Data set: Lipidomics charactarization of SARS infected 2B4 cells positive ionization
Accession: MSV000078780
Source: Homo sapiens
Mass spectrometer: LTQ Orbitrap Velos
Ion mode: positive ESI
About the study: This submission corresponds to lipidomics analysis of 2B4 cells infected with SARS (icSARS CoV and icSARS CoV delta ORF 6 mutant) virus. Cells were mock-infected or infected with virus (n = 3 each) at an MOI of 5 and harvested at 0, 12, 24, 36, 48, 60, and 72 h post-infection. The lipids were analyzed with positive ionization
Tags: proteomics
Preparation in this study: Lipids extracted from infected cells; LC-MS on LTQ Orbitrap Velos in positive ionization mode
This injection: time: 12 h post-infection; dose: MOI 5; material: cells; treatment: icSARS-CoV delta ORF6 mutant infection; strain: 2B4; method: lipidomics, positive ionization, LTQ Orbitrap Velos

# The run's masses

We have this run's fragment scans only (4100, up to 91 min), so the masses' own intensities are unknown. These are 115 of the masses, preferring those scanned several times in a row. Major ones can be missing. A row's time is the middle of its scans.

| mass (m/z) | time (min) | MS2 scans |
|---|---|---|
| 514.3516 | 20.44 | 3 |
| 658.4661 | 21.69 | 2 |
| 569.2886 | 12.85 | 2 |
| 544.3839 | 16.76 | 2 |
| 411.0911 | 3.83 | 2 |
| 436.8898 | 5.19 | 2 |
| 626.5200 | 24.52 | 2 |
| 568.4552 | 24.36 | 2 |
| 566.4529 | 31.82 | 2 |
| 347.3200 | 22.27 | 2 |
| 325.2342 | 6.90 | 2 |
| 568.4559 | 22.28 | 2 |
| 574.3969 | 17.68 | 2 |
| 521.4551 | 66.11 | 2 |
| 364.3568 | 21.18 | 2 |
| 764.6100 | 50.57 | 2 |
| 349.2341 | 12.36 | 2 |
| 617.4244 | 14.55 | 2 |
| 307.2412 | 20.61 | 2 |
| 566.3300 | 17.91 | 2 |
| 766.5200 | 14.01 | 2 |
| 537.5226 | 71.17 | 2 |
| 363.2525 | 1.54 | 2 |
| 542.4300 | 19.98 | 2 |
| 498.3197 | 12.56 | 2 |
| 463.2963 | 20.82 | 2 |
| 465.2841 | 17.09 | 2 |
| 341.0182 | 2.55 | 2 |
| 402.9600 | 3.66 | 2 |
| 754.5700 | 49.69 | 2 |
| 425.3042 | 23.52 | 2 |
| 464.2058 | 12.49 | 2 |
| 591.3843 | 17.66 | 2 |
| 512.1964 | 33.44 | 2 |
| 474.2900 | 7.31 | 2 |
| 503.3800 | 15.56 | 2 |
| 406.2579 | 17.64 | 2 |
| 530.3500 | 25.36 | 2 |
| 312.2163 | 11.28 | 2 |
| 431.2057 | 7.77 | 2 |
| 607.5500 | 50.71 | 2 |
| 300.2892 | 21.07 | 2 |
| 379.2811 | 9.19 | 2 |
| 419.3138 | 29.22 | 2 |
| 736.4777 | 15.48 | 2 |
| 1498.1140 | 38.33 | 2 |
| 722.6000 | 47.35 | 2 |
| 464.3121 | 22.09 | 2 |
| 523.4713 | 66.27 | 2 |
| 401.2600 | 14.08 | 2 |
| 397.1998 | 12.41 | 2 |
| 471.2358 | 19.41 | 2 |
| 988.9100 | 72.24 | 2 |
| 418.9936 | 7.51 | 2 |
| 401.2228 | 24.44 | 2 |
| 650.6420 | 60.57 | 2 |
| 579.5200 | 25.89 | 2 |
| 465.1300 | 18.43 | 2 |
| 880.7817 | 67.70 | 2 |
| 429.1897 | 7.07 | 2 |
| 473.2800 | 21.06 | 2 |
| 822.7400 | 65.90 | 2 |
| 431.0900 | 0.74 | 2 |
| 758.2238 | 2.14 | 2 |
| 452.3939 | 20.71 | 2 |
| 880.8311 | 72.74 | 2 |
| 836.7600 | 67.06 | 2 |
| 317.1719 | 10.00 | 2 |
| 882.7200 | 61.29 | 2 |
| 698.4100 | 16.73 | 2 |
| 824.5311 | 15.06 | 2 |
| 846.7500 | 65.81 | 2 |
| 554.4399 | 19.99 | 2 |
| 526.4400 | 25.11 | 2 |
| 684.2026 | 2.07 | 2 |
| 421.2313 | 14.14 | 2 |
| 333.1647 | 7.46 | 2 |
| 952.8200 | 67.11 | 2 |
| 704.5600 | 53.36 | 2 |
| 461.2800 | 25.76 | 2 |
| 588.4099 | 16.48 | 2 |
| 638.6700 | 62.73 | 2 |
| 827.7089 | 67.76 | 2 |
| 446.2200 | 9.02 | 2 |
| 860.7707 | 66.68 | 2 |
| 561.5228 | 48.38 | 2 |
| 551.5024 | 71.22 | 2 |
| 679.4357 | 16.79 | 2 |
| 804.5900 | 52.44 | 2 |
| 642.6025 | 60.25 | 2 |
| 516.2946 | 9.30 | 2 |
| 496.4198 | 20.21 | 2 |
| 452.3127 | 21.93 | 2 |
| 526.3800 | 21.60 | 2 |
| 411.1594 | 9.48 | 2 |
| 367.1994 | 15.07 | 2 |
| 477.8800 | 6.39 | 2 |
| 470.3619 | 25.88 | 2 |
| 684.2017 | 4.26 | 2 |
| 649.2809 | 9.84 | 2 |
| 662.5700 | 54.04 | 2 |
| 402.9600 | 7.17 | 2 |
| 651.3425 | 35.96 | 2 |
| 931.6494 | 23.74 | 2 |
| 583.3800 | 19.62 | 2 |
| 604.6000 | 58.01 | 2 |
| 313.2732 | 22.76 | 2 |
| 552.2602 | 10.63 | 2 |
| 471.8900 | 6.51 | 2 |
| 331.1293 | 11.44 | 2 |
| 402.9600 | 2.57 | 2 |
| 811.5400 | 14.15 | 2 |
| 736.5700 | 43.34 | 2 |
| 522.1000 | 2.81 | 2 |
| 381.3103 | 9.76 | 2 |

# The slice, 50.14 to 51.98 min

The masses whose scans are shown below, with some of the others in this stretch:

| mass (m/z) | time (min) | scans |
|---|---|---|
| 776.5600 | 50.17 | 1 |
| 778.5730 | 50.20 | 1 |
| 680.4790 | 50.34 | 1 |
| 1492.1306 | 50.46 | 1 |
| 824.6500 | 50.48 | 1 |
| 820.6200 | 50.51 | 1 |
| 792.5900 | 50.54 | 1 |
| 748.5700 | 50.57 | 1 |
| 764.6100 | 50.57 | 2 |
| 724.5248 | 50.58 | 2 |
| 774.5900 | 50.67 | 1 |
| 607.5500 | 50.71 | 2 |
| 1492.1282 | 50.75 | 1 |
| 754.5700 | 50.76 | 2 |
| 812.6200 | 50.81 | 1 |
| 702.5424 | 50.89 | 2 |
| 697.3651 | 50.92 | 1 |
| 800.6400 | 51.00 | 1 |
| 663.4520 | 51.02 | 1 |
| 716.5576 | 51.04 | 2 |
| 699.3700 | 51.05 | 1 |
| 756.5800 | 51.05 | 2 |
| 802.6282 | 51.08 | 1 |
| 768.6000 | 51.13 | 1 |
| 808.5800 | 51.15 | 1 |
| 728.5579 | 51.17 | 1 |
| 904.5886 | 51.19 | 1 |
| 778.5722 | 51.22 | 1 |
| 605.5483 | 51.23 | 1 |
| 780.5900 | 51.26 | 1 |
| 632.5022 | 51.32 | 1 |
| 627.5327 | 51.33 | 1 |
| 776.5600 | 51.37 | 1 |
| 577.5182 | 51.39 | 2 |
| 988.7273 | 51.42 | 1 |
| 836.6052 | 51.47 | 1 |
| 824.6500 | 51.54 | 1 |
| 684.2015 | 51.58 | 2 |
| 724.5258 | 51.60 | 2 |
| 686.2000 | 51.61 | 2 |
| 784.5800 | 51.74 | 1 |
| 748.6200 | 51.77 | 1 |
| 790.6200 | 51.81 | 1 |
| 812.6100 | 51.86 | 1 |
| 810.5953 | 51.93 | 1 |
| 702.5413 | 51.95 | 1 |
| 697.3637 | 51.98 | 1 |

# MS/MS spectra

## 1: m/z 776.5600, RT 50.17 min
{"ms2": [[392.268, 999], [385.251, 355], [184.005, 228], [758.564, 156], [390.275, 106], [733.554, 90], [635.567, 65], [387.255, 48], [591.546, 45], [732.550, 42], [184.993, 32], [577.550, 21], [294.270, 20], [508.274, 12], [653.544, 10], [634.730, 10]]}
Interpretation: Tentative composition C45H79NO7P+. This scan alone may not settle the call.
Assigned peaks:
390.275: C20H41NO4P+
733.554: C44H78O6P+ (loss of HNCO)

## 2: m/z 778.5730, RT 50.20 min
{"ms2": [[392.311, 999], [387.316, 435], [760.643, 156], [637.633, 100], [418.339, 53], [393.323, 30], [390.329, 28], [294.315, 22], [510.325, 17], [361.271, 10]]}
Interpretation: Ion formula C45H81NO7P+; adduct and structure open. This scan alone may not settle the call.

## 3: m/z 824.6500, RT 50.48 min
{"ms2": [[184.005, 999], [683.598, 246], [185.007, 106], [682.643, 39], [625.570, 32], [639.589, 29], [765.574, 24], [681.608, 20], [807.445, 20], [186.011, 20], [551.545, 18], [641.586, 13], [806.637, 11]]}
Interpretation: Tentative composition C48H91NO7P+. This scan alone may not settle the call. Some main peaks are unassigned, so the spectrum may be mixed.

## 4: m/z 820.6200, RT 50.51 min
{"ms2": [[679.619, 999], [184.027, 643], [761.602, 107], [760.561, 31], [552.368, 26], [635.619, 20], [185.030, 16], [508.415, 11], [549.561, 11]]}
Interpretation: Tentative composition C48H87NO7P+.

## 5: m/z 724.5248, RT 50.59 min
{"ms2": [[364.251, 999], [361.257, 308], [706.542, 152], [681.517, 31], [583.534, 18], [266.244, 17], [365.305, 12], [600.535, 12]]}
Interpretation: Ion formula C41H75NO7P+; adduct and structure open. This scan alone may not settle the call.

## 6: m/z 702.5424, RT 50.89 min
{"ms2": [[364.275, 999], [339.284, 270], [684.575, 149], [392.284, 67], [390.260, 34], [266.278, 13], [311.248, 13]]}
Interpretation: C39H77NO7P+; most likely C39H76NO7P as [M+H]+. No structure assigned.

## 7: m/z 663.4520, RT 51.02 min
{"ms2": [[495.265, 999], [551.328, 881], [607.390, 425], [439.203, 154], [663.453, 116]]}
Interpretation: [M+H]+ of C42H63O4P; probably Tris(2,4-di-tert-butylphenyl)phosphate, CC(C)(C)c1ccc(OP(=O)(Oc2ccc(C(C)(C)C)cc2C(C)(C)C)Oc2ccc(C(C)(C)C)cc2C(C)(C)C)c(C(C)(C)C)c1 or a near isomer.
Assigned peaks:
439.203: C26H32O4P+
495.265: C30H40O4P+
551.328: C34H48O4P+
607.390: C38H56O4P+ (loss of C4H8)
663.453: precursor
Ranked candidates for C42H63O4P [M+H]+:
0.40 Tris(2,4-di-tert-butylphenyl)phosphate, CC(C)(C)c1ccc(OP(=O)(Oc2ccc(C(C)(C)C)cc2C(C)(C)C)Oc2ccc(C(C)(C)C)cc2C(C)(C)C)c(C(C)(C)C)c1
0.04 tris(3,5-ditert-butylphenyl) phosphate, CC(C)(C)c1cc(OP(=O)(Oc2cc(C(C)(C)C)cc(C(C)(C)C)c2)Oc2cc(C(C)(C)C)cc(C(C)(C)C)c2)cc(C(C)(C)C)c1
0.56 something else

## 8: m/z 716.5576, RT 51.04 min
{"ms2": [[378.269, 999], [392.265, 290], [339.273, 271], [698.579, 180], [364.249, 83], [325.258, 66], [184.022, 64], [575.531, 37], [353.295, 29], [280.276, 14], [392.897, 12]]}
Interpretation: Ion formula C40H79NO7P+; adduct and structure open. Class: Glycerophospholipids. This scan alone may not settle the call.
Assigned peaks:
364.249: C21H34NO4+

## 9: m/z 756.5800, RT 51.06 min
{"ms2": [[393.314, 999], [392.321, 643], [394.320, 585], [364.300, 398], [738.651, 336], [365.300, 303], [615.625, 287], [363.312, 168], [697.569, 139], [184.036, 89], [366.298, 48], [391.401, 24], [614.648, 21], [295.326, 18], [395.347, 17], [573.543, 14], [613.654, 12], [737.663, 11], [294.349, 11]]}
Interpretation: Tentative composition C43H81NO7P+. The selected precursor is its M+2 isotope peak.

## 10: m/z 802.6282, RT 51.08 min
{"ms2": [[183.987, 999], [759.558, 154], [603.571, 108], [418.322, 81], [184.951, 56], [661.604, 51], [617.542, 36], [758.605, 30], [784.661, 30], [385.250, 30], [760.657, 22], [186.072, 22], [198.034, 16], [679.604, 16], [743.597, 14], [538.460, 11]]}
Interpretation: Tentative composition C45H89NO8P+.

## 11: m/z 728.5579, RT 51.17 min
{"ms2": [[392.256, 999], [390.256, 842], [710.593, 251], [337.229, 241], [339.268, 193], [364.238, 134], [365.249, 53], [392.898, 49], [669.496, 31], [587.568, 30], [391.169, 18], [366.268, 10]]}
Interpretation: Tentative composition C41H79NO7P+.
Assigned peaks:
339.268: C24H35O+
365.249: C25H33O2+

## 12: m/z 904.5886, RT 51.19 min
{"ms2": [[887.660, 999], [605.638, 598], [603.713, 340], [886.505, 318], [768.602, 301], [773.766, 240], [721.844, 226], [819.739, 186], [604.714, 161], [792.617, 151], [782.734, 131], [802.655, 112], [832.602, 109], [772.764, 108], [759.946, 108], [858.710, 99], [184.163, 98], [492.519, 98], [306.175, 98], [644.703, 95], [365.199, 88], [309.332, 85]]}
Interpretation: Tentative composition C47H87NO13P+. Some main peaks are unassigned, so the spectrum may be mixed.

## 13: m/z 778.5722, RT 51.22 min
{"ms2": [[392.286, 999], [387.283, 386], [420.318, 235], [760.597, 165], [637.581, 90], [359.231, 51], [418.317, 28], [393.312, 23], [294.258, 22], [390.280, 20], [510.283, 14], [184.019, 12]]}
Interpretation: Ion formula C45H81NO7P+; adduct and structure open. This scan alone may not settle the call.

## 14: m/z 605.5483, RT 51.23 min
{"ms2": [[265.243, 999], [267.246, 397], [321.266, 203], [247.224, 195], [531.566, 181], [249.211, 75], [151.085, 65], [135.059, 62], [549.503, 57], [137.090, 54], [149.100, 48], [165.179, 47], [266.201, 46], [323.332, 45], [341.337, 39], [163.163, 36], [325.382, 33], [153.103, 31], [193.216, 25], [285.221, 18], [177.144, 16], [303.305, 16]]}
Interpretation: Ion formula C39H73O4+; adduct and structure open. This scan alone may not settle the call.

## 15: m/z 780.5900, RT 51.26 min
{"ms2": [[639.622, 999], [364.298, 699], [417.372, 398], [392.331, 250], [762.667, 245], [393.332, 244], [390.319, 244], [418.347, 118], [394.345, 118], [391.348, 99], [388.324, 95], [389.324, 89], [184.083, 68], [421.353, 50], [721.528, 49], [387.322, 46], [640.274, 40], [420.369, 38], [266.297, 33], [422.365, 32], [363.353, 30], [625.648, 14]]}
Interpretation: Tentative composition C45H83NO7P+. This scan alone may not settle the call.

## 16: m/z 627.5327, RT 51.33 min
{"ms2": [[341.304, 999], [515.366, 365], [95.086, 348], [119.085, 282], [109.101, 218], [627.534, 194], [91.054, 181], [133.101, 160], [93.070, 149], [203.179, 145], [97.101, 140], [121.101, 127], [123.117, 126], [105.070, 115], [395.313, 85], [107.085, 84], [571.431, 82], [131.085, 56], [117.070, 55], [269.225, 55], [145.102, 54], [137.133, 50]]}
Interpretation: Tentative composition C41H71O4+. Class: Glycerolipids.
Assigned peaks:
91.054: C7H7+
93.070: C7H9+
95.086: C7H11+
97.101: C7H13+
105.070: C8H9+
107.085: C8H11+
109.101: C8H13+
117.070: C9H9+
119.085: C9H11+
121.101: C9H13+
123.117: C9H15+
131.085: C10H11+
133.101: C10H13+
203.179: C15H23+
341.304: C21H41O3+
627.534: precursor

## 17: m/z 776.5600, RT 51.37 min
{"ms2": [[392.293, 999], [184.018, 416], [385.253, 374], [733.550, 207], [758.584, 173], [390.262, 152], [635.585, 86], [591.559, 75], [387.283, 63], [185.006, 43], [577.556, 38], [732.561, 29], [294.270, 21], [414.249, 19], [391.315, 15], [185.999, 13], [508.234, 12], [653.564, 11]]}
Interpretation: Tentative composition C45H79NO7P+. This scan alone may not settle the call.
Assigned peaks:
385.253: C28H33O+
390.262: C23H36NO4+
733.550: C44H78O6P+ (loss of HNCO)

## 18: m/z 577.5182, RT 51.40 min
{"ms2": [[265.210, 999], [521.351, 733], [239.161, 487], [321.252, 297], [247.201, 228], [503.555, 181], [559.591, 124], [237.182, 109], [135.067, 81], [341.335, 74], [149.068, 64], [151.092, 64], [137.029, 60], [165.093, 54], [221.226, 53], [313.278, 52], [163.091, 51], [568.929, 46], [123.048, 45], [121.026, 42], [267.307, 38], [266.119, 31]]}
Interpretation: Ion formula C37H69O4+; adduct and structure open. This scan alone may not settle the call. Some main peaks are unassigned, so the spectrum may be mixed.

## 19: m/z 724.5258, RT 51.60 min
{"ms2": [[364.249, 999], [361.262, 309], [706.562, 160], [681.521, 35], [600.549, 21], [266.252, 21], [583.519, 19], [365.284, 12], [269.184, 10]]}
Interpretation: Ion formula C41H75NO7P+; adduct and structure open. This scan alone may not settle the call.
Assigned peaks:
361.262: C22H35NO3+•
364.249: C21H34NO4+

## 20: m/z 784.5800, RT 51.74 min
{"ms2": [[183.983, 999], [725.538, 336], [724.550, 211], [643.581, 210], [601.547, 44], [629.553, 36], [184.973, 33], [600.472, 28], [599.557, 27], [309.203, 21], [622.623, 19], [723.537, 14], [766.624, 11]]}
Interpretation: Tentative composition C44H83NO8P+. This scan alone may not settle the call. Some main peaks are unassigned, so the spectrum may be mixed.

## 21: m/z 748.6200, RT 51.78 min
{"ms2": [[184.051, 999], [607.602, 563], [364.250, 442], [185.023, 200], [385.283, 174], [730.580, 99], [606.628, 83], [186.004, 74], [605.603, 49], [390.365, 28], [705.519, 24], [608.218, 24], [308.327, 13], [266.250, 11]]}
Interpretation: Likely the lipid PE O-37:0 (C42H86NO7P, [M+H]+). This scan alone may not settle the call.
Assigned peaks:
364.250: C21H34NO4+
607.602: C40H79O3+

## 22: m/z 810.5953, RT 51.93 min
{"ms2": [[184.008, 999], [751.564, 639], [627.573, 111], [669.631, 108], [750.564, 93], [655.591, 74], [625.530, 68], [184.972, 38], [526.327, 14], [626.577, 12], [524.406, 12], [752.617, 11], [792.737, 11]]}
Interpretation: Tentative composition C46H85NO8P+. This scan alone may not settle the call.

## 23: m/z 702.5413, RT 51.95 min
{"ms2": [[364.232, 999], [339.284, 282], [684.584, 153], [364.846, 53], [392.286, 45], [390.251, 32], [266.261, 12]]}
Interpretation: Tentative composition C39H77NO7P+.

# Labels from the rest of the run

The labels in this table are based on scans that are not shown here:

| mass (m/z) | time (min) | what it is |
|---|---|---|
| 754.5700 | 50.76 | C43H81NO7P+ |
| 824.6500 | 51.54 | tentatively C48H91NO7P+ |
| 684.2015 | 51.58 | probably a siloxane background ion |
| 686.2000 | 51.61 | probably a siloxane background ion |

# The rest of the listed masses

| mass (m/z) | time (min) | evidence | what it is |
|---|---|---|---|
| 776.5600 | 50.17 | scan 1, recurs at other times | tentatively C45H79NO7P+ (perhaps background, or a peak's tail) |
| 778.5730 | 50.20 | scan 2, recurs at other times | probably C45H81NO7P+ (perhaps background, or a peak's tail) |
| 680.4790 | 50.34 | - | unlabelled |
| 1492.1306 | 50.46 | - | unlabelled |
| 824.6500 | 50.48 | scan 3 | tentatively C48H91NO7P+ (the spectrum may be mixed) |
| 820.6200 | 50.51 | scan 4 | tentatively C48H87NO7P+ |
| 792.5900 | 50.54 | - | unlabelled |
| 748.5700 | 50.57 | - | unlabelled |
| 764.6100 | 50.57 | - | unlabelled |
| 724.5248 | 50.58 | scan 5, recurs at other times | probably C41H75NO7P+ (perhaps background, or a peak's tail) |
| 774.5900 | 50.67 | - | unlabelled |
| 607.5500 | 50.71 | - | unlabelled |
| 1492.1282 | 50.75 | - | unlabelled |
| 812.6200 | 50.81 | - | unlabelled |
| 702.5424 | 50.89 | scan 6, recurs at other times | probably C39H76NO7P [M+H]+ (perhaps background, or a peak's tail) |
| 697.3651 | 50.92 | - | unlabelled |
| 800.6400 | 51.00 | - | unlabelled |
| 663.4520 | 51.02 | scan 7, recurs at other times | likely Tris(2,4-di-tert-butylphenyl)phosphate or an isomer, C42H63O4P [M+H]+, usually a lab contaminant (perhaps background, or a peak's tail) |
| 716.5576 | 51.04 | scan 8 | probably C40H79NO7P+ |
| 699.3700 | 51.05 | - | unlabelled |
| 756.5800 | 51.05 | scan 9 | perhaps an isotope peak of C43H81NO7P+ |
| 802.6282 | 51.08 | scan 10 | tentatively C45H89NO8P+ |
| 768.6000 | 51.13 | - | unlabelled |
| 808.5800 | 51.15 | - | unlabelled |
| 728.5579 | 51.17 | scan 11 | tentatively C41H79NO7P+ |
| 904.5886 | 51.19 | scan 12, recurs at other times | tentatively C47H87NO13P+ (the spectrum may be mixed) (perhaps background, or a peak's tail) |
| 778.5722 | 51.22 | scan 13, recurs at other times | probably C45H81NO7P+ (perhaps background, or a peak's tail) |
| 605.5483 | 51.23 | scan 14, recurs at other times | probably C39H73O4+ (perhaps background, or a peak's tail) |
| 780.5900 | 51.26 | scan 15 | tentatively C45H83NO7P+ |
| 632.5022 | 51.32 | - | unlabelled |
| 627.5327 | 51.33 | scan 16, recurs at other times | tentatively C41H71O4+ (perhaps background, or a peak's tail) |
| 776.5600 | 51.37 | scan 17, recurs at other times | tentatively C45H79NO7P+ (perhaps background, or a peak's tail) |
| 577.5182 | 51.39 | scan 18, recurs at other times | probably C37H69O4+ (the spectrum may be mixed) (perhaps background, or a peak's tail) |
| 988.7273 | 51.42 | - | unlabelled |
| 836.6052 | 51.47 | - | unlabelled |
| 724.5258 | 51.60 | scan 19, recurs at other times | probably C41H75NO7P+ (perhaps background, or a peak's tail) |
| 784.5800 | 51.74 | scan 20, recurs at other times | tentatively C44H83NO8P+ (the spectrum may be mixed) (perhaps background, or a peak's tail) |
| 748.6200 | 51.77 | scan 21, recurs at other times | likely PE O-37:0, C42H86NO7P [M+H]+ (perhaps background, or a peak's tail) |
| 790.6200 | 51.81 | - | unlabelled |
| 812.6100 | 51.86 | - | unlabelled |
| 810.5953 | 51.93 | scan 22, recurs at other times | tentatively C46H85NO8P+ (perhaps background, or a peak's tail) |
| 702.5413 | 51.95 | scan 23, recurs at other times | tentatively C39H77NO7P+ (perhaps background, or a peak's tail) |
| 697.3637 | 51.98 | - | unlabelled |